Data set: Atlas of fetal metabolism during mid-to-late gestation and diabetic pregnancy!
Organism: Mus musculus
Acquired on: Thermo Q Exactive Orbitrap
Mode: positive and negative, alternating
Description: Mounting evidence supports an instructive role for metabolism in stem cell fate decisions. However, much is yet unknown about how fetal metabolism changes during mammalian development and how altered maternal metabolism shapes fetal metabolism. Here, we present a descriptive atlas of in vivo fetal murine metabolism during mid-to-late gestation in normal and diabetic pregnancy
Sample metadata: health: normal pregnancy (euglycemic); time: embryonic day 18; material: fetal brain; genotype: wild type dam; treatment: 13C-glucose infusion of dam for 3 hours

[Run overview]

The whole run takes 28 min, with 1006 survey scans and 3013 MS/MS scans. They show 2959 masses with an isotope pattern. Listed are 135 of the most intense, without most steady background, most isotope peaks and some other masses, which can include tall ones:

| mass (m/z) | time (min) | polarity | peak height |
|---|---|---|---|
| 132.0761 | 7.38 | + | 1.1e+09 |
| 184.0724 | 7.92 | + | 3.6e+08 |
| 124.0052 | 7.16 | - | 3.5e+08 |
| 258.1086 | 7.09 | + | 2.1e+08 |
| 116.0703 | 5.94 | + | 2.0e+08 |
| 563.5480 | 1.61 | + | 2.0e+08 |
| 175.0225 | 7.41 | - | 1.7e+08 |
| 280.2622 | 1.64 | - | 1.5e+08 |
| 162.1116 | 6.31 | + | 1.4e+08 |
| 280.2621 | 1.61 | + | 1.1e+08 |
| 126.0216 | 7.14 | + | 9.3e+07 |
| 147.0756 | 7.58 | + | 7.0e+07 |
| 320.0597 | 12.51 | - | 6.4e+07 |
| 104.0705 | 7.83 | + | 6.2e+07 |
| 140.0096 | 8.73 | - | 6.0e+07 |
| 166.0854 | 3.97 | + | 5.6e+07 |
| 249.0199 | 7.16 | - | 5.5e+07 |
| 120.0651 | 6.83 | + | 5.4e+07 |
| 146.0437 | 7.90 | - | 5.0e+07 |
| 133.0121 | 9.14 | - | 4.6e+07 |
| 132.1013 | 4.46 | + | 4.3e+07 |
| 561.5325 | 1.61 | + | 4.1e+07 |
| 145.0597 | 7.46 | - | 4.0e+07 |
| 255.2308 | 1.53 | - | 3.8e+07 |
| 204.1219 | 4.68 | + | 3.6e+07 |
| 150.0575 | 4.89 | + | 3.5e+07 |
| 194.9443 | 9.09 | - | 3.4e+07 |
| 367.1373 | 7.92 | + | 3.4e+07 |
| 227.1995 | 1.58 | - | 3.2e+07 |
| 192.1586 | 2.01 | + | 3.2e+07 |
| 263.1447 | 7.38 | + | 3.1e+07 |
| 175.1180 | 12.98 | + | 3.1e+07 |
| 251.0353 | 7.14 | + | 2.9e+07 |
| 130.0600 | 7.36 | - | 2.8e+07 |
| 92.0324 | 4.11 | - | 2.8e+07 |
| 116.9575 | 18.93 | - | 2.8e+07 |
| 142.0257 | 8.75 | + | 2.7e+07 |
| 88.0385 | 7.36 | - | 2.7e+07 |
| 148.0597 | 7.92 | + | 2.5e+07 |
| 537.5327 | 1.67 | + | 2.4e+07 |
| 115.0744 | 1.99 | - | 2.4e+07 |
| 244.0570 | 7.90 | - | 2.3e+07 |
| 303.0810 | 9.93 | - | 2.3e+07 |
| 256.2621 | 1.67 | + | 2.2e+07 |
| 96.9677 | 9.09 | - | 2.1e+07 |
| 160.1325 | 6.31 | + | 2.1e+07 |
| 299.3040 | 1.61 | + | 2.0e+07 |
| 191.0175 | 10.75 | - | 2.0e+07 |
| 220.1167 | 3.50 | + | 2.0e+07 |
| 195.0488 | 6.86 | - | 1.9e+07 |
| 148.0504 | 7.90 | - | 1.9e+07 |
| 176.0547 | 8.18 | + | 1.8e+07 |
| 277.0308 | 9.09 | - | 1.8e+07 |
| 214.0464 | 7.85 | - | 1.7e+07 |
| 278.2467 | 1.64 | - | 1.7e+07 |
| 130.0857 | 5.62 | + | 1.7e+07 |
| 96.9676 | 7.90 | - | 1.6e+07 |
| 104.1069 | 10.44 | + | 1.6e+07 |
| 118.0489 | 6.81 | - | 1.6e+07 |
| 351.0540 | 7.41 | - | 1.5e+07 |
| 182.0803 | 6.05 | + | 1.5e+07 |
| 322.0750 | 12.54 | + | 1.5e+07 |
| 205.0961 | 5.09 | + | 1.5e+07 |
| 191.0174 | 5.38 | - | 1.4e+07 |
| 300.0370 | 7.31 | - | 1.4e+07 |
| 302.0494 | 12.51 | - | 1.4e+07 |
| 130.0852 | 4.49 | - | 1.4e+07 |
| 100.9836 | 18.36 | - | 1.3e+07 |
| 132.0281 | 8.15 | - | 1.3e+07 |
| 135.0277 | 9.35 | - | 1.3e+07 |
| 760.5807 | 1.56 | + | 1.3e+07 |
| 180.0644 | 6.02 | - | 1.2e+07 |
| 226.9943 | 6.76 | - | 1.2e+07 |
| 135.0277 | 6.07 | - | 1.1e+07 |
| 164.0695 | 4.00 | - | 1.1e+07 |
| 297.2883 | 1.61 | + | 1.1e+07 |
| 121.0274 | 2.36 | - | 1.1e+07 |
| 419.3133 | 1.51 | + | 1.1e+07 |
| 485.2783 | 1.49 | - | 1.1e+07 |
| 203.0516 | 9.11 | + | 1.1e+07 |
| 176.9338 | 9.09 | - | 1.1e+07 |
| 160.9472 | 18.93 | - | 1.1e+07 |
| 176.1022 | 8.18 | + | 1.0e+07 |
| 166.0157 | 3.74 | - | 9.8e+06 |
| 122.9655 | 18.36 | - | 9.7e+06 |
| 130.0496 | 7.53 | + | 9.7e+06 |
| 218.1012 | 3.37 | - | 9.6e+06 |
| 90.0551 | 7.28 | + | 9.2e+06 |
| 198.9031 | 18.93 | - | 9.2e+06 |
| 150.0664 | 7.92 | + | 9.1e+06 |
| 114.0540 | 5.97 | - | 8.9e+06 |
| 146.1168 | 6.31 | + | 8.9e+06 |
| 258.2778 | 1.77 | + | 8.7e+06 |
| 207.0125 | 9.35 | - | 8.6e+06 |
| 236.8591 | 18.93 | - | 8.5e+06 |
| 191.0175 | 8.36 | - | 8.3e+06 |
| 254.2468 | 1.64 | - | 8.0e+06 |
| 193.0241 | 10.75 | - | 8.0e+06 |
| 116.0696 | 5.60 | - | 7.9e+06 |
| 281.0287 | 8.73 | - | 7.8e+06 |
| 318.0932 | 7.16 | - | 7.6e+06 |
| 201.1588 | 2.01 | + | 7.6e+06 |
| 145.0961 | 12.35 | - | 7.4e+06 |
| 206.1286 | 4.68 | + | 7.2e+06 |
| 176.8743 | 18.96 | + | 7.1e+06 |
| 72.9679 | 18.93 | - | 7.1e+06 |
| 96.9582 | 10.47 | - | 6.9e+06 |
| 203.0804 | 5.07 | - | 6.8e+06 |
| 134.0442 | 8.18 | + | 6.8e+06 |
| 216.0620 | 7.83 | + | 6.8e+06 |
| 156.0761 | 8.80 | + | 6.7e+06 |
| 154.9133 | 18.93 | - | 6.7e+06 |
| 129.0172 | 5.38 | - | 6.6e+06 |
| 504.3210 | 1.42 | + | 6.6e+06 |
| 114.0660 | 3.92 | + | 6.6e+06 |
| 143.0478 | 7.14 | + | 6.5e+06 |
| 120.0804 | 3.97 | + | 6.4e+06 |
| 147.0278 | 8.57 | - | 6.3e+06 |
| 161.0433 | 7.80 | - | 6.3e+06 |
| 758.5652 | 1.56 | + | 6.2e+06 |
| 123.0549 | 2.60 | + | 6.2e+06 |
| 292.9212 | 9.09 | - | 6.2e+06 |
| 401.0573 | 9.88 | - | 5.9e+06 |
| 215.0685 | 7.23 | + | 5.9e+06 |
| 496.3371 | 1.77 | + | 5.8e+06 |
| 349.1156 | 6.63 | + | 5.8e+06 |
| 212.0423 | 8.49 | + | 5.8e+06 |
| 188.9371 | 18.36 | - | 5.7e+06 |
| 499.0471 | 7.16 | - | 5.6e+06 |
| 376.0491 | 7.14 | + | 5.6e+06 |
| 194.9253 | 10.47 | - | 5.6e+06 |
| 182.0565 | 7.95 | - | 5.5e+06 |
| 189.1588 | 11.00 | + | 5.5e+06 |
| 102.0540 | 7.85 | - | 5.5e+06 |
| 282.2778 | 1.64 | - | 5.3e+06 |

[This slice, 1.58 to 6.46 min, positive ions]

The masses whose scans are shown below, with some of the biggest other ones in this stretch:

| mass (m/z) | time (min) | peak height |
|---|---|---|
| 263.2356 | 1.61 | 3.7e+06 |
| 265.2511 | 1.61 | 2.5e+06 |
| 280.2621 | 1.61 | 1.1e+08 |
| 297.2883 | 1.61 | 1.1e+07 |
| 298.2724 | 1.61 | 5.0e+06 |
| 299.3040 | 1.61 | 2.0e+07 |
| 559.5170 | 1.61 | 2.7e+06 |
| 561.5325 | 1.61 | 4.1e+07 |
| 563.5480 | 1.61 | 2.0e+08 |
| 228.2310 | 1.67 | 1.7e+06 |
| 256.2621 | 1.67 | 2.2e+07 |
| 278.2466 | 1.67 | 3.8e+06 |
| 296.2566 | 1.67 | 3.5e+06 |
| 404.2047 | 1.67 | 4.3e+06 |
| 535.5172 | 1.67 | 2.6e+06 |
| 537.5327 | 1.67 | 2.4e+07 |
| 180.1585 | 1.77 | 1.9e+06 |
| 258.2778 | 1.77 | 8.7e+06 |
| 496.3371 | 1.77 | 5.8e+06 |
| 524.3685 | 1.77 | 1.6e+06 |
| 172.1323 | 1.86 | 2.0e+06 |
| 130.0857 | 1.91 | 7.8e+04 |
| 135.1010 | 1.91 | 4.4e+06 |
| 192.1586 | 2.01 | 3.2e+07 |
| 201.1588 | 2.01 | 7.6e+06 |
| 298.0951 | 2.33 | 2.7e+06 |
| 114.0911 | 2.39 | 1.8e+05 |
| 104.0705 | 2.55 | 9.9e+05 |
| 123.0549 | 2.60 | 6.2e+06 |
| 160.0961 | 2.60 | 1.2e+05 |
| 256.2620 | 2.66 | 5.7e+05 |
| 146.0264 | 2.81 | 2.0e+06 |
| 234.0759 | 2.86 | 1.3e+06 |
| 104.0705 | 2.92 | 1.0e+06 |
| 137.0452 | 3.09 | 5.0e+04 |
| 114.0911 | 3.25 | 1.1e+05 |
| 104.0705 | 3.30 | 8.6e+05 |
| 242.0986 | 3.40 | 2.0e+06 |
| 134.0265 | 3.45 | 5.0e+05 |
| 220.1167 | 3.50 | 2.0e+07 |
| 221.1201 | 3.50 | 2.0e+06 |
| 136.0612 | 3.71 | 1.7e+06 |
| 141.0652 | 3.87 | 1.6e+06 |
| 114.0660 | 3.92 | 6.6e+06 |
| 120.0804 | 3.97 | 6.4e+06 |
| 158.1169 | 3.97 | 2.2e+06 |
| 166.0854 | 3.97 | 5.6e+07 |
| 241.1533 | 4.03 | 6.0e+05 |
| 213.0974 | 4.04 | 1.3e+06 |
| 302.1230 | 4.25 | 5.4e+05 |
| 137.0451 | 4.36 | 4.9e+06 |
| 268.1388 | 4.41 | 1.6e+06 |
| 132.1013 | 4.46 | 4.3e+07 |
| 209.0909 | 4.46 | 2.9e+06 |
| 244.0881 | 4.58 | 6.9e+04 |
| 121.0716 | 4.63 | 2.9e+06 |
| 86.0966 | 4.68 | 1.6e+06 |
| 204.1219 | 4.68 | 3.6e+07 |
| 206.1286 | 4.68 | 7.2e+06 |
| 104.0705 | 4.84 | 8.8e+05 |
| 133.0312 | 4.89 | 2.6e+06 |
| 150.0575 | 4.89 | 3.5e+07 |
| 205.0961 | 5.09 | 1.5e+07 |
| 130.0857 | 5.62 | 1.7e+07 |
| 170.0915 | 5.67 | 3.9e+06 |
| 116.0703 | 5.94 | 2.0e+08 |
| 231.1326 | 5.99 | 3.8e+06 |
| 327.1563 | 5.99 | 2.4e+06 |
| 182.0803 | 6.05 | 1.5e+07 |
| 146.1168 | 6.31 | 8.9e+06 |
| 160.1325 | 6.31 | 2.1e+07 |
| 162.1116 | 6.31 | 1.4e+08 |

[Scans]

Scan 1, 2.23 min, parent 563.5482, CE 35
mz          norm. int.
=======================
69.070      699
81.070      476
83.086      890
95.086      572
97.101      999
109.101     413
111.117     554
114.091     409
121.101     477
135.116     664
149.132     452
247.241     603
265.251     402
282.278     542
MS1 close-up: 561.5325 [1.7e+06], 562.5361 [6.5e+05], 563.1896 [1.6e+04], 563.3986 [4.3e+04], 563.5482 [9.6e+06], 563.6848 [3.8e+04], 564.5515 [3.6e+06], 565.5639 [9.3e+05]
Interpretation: Composition C36H71N2O2+; not identified further. A better scan would help confirm this.
Fragment ions: 282.278: C18H36NO+; 265.251: C18H33O+; 247.241: C18H31+; 149.132: C11H17+; 135.116: C10H15+; 121.101: C9H13+; 114.091: C6H12NO+; 111.117: C8H15+; 109.101: C8H13+; 97.101: C7H13+; 95.086: C7H11+; 83.086: C6H11+; 81.070: C6H9+; 69.070: C5H9+

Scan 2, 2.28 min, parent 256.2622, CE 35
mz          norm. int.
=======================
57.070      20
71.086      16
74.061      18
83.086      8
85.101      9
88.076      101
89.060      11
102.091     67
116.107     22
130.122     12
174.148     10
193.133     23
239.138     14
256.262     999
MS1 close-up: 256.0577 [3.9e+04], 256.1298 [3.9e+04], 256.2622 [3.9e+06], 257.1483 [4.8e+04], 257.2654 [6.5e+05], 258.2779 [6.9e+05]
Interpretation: Likely Palmitamide, CCCCCCCCCCCCCCCC(N)=O or a close isomer (C16H33NO, [M+H]+). Likely class: Fatty Acyls.
Fragment ions: 256.262: C16H34NO+ precursor; 130.122: C7H16NO+; 116.107: C6H14NO+; 102.091: C5H12NO+; 88.076: C4H10NO+; 85.101: C6H13+; 83.086: C6H11+; 74.061: C3H8NO+; 71.086: C5H11+; 57.070: C4H9+

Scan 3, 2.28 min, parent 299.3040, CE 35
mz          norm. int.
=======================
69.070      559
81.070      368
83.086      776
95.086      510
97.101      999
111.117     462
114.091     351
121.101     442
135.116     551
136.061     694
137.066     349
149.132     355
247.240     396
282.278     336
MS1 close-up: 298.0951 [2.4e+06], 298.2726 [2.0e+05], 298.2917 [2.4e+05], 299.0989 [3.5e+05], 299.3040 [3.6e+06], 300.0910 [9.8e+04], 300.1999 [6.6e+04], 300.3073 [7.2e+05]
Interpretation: Best ion formula, uncertain: C18H39N2O+.
Fragment ions: 282.278: C18H36NO+ (NH3 lost); 149.132: C11H17+; 135.116: C10H15+; 121.101: C9H13+; 114.091: C6H12NO+; 111.117: C8H15+; 97.101: C7H13+; 95.086: C7H11+; 83.086: C6H11+; 81.070: C6H9+; 69.070: C5H9+
Candidates for C18H38N2O [M+H]+, with the chance of each: 12-aminooctadecanamide, CCCCCCC(N)CCCCCCCCCCC(N)=O: 15%; not listed: 85%

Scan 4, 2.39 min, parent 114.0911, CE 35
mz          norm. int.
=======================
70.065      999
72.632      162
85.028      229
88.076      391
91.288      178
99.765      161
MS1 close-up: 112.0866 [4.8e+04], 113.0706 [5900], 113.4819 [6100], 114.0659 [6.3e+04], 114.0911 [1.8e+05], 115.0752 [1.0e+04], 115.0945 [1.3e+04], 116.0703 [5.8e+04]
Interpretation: Composition C6H12NO+; not identified further.
Fragment ions: 88.076: C4H10NO+ (C2H2 lost); 70.065: C4H8N+ (C2H4O lost)
Candidates for C6H11NO [M+H]+, with the chance of each: 2,4,5-trimethyl-2,5-dihydro-1,3-oxazole, CC1=NC(C)OC1C: 26%; not listed: 74%

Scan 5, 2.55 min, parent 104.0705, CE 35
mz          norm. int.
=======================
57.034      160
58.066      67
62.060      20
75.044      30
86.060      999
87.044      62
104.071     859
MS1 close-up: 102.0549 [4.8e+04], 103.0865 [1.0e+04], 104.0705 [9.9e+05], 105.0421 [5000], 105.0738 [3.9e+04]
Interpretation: [M+H]+ of C4H9NO2; a weak lead is 3-aminoisobutanoic acid, CC(CN)C(=O)O or something close to it.
Fragment ions: 104.071: C4H10NO2+ precursor; 87.044: C4H7O2+ (NH3 lost); 86.060: C4H8NO+ (H2O lost); 58.066: C3H8N+ (CH2O2 lost); 57.034: C3H5O+ (CH5NO lost)
Candidates for C4H9NO2 [M+H]+, with the chance of each: 3-aminoisobutanoic acid, CC(CN)C(=O)O: 40%; not listed: 60%

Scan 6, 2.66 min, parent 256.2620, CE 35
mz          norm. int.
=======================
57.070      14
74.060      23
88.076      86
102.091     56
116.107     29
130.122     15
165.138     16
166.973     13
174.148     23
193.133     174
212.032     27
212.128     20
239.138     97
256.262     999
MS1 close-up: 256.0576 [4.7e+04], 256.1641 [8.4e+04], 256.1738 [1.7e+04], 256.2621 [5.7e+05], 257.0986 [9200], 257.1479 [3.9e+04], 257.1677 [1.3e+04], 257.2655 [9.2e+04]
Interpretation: Likely Palmitamide, CCCCCCCCCCCCCCCC(N)=O or a close isomer (C16H33NO, [M+H]+).

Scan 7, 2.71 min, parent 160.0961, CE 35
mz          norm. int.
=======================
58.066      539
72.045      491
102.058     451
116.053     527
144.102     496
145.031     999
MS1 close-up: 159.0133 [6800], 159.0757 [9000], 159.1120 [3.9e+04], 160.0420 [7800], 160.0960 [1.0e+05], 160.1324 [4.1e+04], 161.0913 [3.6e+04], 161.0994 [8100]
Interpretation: Best ion formula, uncertain: C7H14NO3+. Much of the strong signal is not assigned to this ion.

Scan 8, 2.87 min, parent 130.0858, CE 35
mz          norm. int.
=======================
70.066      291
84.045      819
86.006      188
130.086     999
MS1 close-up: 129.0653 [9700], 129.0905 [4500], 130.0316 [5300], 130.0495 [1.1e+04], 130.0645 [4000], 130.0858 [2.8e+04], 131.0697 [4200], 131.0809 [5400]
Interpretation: Likely formula C6H11NO2 ([M+H]+, ion C6H12NO2+).
Fragment ions: 130.086: C6H12NO2+ precursor; 84.045: C4H6NO+ (C2H6O lost); 70.066: C4H8N+ (C2H4O2 lost)

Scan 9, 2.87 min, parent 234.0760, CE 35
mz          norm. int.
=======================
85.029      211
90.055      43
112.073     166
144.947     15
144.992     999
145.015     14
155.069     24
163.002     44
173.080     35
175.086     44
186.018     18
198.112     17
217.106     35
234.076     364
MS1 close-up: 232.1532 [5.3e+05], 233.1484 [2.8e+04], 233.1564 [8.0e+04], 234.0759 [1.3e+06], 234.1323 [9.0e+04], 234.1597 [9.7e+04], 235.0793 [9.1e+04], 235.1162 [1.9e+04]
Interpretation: Tentatively C[N+](C)(CCO)CCCS(=O)(=O)[O-] (C7H17NO4S, [M+Na]+). Likely class: Organic sulfonic acids and derivatives.
Fragment ions: 234.076: C7H17NNaO4S+ precursor; 163.002: C3H8NaO4S+ (C4H9N lost); 144.992: C3H6NaO3S+ (C4H11NO lost); 112.073: C4H11NNaO+; 90.055: C3H8NO2+; 85.029: C4H5O2+
Candidates for C7H17NO4S [M+Na]+, with the chance of each: C[N+](C)(CCO)CCCS(=O)(=O)[O-]: 57%; not listed: 43%

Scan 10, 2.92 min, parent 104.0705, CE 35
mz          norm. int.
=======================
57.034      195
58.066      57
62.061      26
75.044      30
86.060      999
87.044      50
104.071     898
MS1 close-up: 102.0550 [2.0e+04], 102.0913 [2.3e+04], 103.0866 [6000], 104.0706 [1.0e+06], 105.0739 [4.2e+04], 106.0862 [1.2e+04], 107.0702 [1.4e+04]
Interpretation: [M+H]+ of C4H9NO2; a weak lead is 3-aminoisobutanoic acid, CC(CN)C(=O)O or something close to it.
Fragment ions: 104.071: C4H10NO2+ precursor; 87.044: C4H7O2+ (NH3 lost); 86.060: C4H8NO+ (H2O lost); 58.066: C3H8N+ (CH2O2 lost); 57.034: C3H5O+ (CH5NO lost)
Candidates for C4H9NO2 [M+H]+, with the chance of each: 3-aminoisobutanoic acid, CC(CN)C(=O)O: 40%; not listed: 60%

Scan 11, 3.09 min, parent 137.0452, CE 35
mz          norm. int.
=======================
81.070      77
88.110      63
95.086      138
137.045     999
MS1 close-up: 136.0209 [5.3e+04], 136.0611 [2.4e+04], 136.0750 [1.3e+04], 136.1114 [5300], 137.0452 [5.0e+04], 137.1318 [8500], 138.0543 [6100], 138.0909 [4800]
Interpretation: Best ion formula, uncertain: C5H5N4O+.

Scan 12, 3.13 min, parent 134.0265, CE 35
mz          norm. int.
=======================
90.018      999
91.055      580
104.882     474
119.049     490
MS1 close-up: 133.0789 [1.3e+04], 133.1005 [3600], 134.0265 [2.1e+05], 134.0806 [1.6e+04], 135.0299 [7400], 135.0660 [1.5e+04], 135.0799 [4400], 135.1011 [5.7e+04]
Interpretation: Best ion formula, uncertain: C4H8NO2S+. Much of the strong signal is not assigned to this ion.

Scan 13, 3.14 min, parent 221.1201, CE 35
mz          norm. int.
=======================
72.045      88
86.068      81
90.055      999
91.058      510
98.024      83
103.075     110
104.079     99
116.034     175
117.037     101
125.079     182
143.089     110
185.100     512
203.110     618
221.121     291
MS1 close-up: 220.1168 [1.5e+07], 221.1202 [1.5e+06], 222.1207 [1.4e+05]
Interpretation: Composition C9H18NO5+; not identified further. The selected precursor is its M+1 isotope peak.

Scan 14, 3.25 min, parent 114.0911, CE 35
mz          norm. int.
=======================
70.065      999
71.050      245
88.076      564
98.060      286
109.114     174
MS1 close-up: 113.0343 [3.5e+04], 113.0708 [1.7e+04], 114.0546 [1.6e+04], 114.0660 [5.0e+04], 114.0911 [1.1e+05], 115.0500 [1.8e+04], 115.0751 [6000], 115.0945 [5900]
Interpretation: Likely formula C6H11NO ([M+H]+, ion C6H12NO+).
Fragment ions: 98.060: C5H8NO+ (CH4 lost); 88.076: C4H10NO+ (C2H2 lost); 71.050: C4H7O+ (C2H5N lost); 70.065: C4H8N+ (C2H4O lost)
Candidates for C6H11NO [M+H]+, with the chance of each: 2,4,5-trimethyl-2,5-dihydro-1,3-oxazole, CC1=NC(C)OC1C: 14%; not listed: 86%

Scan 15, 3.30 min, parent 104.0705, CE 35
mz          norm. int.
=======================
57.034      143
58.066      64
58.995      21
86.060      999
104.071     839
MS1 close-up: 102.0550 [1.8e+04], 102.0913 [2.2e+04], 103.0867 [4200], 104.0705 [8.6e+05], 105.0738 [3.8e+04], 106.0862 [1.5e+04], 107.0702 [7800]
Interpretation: [M+H]+ of C4H9NO2; a weak lead is 3-aminoisobutanoic acid, CC(CN)C(=O)O or something close to it.
Fragment ions: 104.071: C4H10NO2+ precursor; 86.060: C4H8NO+ (H2O lost); 58.066: C3H8N+ (CH2O2 lost); 57.034: C3H5O+ (CH5NO lost)
Candidates for C4H9NO2 [M+H]+, with the chance of each: 3-aminoisobutanoic acid, CC(CN)C(=O)O: 40%; not listed: 60%

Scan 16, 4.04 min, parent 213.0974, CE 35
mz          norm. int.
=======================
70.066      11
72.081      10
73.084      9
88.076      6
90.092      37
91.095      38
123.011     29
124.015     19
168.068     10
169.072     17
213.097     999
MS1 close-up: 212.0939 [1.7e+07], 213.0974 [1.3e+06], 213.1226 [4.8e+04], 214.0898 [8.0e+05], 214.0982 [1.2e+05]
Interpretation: Composition C7H18NO4S+; not identified further. Likely class: Organic sulfonic acids and derivatives. The selected precursor is its M+1 isotope peak.

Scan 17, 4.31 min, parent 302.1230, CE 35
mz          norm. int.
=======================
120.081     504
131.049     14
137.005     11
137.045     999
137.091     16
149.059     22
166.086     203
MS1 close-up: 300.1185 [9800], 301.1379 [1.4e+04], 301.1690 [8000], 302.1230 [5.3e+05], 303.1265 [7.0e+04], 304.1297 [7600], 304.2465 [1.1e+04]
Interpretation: Best ion formula, uncertain: C14H16N5O3+. A better scan would help confirm this.
Fragment ions: 166.086: C9H12NO2+; 137.045: C5H5N4O+; 120.081: C8H10N+

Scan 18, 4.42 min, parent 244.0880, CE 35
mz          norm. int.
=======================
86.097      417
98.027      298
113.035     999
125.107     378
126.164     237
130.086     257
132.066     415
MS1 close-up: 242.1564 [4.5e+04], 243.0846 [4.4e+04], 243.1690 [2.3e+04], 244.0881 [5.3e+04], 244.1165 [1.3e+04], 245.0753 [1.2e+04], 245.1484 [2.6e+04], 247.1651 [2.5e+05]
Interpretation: Low-mass fragments fit 125.107 C7H13N2+.

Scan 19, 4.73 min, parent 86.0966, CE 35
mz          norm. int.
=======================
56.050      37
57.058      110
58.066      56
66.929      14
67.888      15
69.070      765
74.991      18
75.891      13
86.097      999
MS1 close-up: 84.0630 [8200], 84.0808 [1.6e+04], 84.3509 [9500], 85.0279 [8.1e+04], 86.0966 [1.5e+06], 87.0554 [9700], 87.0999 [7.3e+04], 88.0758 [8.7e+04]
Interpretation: Likely formula C5H11N ([M+H]+, ion C5H12N+).
Fragment ions: 86.097: C5H12N+ precursor; 69.070: C5H9+ (NH3 lost); 58.066: C3H8N+ (C2H4 lost); 56.050: C3H6N+ (C2H6 lost)

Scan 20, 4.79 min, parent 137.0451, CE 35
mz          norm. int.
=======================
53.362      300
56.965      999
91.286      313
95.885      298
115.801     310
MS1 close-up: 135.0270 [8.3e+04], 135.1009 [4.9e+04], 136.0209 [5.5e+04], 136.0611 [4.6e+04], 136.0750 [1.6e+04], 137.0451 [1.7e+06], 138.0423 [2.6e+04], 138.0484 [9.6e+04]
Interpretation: Composition C5H5N4O+; not identified further. A better scan would help confirm this. Much of the strong signal is not assigned to this ion.

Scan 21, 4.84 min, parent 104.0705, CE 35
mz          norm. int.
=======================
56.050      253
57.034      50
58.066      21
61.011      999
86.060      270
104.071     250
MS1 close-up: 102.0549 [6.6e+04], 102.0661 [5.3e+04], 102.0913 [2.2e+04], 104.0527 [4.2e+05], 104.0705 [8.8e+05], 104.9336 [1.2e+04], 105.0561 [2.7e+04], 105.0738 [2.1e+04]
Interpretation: Likely formula C4H9NO2 ([M+H]+, ion C4H10NO2+). Much of the strong signal is not assigned to this ion.

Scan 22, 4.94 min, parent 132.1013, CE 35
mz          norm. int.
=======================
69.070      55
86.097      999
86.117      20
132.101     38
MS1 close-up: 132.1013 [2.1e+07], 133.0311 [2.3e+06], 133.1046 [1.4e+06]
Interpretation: Likely formula C6H13NO2 ([M+H]+, ion C6H14NO2+). Likely class: Carboxylic acids and derivatives.
Fragment ions: 132.101: C6H14NO2+ precursor; 86.097: C5H12N+ (CH2O2 lost); 69.070: C5H9+ (CH5NO2 lost)
Candidates for C6H13NO2 [M+H]+, with the chance of each: Leucine, CC(C)CC(N)C(=O)O: 32%; Isoleucine, CCC(C)C(N)C(=O)O: 7%; Norleucine, CCCCC(N)C(=O)O: 3%; not listed: 58%

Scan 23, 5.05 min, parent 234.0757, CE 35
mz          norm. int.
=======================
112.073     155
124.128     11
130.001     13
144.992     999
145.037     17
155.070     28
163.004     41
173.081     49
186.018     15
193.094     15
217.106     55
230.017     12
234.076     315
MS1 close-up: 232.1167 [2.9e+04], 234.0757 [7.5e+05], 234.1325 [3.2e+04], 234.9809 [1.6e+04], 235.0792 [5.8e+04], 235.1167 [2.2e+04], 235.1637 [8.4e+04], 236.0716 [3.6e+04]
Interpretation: Tentatively C[N+](C)(CCO)CCCS(=O)(=O)[O-] (C7H17NO4S, [M+Na]+). Likely class: Organic sulfonic acids and derivatives.
Fragment ions: 234.076: C7H17NNaO4S+ precursor; 163.004: C3H8NaO4S+ (C4H9N lost); 144.992: C3H6NaO3S+ (C4H11NO lost); 112.073: C4H11NNaO+
Candidates for C7H17NO4S [M+Na]+, with the chance of each: C[N+](C)(CCO)CCCS(=O)(=O)[O-]: 58%; not listed: 42%

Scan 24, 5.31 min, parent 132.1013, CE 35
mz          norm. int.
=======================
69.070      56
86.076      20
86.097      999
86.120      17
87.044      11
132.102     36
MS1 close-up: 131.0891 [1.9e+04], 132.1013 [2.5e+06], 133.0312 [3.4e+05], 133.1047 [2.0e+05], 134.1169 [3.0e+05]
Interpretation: Likely formula C6H13NO2 ([M+H]+, ion C6H14NO2+). Likely class: Carboxylic acids and derivatives.
Fragment ions: 132.102: C6H14NO2+ precursor; 86.097: C5H12N+ (CH2O2 lost); 69.070: C5H9+ (CH5NO2 lost)
Candidates for C6H13NO2 [M+H]+, with the chance of each: Leucine, CC(C)CC(N)C(=O)O: 27%; not listed: 73%

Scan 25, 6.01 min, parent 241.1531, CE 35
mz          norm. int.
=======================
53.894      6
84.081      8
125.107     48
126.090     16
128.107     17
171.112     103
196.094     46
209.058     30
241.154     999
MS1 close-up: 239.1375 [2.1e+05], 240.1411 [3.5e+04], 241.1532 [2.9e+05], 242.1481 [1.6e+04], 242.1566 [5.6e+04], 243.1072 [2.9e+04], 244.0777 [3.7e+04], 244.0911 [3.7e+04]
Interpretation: Best ion formula, uncertain: C12H21N2O3+.
Fragment ions: 241.154: C12H21N2O3+ precursor; 171.112: C8H15N2O2+ (C4H6O lost); 128.107: C7H14NO+; 126.090: C7H12NO+; 125.107: C7H13N2+; 84.081: C5H10N+

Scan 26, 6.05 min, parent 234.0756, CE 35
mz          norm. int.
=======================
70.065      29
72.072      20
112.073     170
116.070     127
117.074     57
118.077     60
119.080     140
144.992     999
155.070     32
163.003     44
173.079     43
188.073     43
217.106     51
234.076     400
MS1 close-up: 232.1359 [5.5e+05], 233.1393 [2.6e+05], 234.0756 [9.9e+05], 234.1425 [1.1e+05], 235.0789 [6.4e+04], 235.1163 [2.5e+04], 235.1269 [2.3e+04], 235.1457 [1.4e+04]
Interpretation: Likely formula C7H17NO4S ([M+Na]+, ion C7H17NNaO4S+). Likely class: Organic sulfonic acids and derivatives.
Fragment ions: 234.076: C7H17NNaO4S+ precursor; 163.003: C3H8NaO4S+ (C4H9N lost); 144.992: C3H6NaO3S+ (C4H11NO lost); 116.070: C5H10NO2+; 112.073: C4H11NNaO+
Candidates for C7H17NO4S [M+Na]+, with the chance of each: C[N+](C)(CCO)CCCS(=O)(=O)[O-]: 37%; CCN(CCO)CCCS(=O)(=O)O (in silico): 3%; not listed: 60%

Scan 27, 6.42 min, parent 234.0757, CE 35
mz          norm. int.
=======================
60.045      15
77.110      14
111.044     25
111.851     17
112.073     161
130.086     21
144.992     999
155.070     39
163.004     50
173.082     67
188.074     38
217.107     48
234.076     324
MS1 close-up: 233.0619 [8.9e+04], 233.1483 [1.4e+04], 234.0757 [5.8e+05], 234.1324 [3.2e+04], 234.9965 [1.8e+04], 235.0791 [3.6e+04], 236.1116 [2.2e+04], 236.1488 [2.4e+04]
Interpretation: Tentatively C[N+](C)(CCO)CCCS(=O)(=O)[O-] (C7H17NO4S, [M+Na]+). Likely class: Organic sulfonic acids and derivatives.
Fragment ions: 234.076: C7H17NNaO4S+ precursor; 163.004: C3H8NaO4S+ (C4H9N lost); 144.992: C3H6NaO3S+ (C4H11NO lost); 112.073: C4H11NNaO+
Candidates for C7H17NO4S [M+Na]+, with the chance of each: C[N+](C)(CCO)CCCS(=O)(=O)[O-]: 59%; not listed: 41%

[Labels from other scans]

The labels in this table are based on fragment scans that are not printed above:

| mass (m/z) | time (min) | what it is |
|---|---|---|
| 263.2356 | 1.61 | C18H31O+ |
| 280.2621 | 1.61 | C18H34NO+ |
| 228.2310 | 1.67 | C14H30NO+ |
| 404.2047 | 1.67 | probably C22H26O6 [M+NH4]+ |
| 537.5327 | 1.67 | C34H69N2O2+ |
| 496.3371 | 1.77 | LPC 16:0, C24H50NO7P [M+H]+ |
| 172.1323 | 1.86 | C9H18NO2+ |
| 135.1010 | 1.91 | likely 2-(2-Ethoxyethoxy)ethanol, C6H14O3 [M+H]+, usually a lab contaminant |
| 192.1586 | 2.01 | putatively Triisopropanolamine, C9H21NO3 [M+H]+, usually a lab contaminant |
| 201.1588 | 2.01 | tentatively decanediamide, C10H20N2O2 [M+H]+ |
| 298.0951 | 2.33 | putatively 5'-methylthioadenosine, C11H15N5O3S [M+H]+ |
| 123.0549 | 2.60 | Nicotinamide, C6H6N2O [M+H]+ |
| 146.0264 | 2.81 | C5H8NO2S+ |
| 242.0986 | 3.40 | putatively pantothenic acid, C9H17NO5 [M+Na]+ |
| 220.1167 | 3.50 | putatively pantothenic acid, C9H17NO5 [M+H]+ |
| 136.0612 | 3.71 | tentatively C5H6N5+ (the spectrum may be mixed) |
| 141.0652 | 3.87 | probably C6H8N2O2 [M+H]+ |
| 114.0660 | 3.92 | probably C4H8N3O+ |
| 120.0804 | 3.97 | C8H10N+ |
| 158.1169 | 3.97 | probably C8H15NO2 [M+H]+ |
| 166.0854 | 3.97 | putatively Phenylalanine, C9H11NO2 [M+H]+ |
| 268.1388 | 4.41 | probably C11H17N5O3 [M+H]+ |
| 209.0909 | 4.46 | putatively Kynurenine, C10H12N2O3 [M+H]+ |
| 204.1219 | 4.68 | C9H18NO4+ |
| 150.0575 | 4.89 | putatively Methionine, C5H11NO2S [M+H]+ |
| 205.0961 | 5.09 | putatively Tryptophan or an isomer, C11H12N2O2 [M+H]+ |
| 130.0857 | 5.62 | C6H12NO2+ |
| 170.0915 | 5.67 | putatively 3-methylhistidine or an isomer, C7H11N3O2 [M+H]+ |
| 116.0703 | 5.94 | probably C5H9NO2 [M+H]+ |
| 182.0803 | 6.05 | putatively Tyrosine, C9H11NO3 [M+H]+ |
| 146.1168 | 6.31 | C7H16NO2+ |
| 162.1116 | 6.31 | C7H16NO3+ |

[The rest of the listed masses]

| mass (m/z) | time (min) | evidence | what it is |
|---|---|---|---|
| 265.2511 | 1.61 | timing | probably an in-source fragment of the molecule that gives 563.5480 (C36H71N2O2+) |
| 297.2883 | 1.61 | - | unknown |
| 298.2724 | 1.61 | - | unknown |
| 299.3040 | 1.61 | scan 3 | tentatively C18H39N2O+, which with 563.5480 fits [M+NH4]+ of C18H35NO |
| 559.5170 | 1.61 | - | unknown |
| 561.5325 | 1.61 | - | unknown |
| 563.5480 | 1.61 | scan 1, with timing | probably [2M+H]+ of the molecule that gives 299.3040 (tentatively C18H35NO) |
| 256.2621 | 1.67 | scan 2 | likely Palmitamide or an isomer, C16H33NO [M+H]+, usually a lab contaminant |
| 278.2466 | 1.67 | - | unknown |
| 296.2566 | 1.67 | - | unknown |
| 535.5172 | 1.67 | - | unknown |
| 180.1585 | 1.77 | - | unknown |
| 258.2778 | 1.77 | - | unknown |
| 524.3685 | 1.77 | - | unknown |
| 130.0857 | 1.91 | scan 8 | probably C6H11NO2 [M+H]+ |
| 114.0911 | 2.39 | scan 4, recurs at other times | C6H12NO+ (perhaps background, or a peak's tail) |
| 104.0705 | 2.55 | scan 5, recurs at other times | tentatively 3-aminoisobutanoic acid or an isomer, C4H9NO2 [M+H]+ (perhaps background, or a peak's tail) |
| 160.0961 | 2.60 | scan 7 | tentatively C7H14NO3+ (the spectrum may be mixed) |
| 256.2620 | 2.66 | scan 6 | likely Palmitamide or an isomer, C16H33NO [M+H]+, usually a lab contaminant |
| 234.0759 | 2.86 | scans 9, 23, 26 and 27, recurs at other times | tentatively C[N+](C)(CCO)CCCS(=O)(=O)[O-], C7H17NO4S [M+Na]+, usually a lab contaminant (perhaps background, or a peak's tail) |
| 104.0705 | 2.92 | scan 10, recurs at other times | tentatively 3-aminoisobutanoic acid or an isomer, C4H9NO2 [M+H]+ (perhaps background, or a peak's tail) |
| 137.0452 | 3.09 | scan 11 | tentatively C5H5N4O+ |
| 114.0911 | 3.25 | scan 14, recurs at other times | probably C6H11NO [M+H]+ (perhaps background, or a peak's tail) |
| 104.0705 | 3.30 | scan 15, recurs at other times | tentatively 3-aminoisobutanoic acid or an isomer, C4H9NO2 [M+H]+ (perhaps background, or a peak's tail) |
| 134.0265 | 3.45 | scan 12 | tentatively C4H8NO2S+ (the spectrum may be mixed) |
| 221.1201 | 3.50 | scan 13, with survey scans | probably an isotope peak of 220.1167 |
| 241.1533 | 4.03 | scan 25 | tentatively C12H21N2O3+ |
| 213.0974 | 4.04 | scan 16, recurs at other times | perhaps an isotope peak of C7H18NO4S+ (perhaps background, or a peak's tail) |
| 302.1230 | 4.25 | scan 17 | tentatively C14H16N5O3+ |
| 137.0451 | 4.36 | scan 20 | probably C5H5N4O+ (the spectrum may be mixed) |
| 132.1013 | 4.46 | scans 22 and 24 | probably C6H13NO2 [M+H]+ |
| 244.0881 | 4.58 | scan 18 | unknown |
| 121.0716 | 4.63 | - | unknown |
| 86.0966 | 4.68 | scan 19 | probably C5H11N [M+H]+ |
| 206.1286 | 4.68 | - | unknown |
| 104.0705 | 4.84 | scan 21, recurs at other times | probably C4H9NO2 [M+H]+ (the spectrum may be mixed) (perhaps background, or a peak's tail) |
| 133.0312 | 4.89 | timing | probably [M+H-NH3]+ of the molecule that gives 150.0575 (putatively Methionine) |
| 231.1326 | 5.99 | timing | probably [2M+H]+ of the molecule that gives 116.0703 (C5H9NO2) |
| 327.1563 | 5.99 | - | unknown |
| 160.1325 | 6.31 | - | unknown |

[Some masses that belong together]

- At 1.61 min, 2 masses probably come from one molecule, C18H35NO: 299.3040 [M+NH4]+ and 563.5480 [2M+H]+.
- At 4.89 min, 2 masses probably come from one molecule, putatively Methionine (C5H11NO2S): 150.0575 [M+H]+ and 133.0312 [M+H-NH3]+.
- At 5.94 min, 2 masses probably come from one molecule, C5H9NO2: 116.0703 [M+H]+ and 231.1326 [2M+H]+.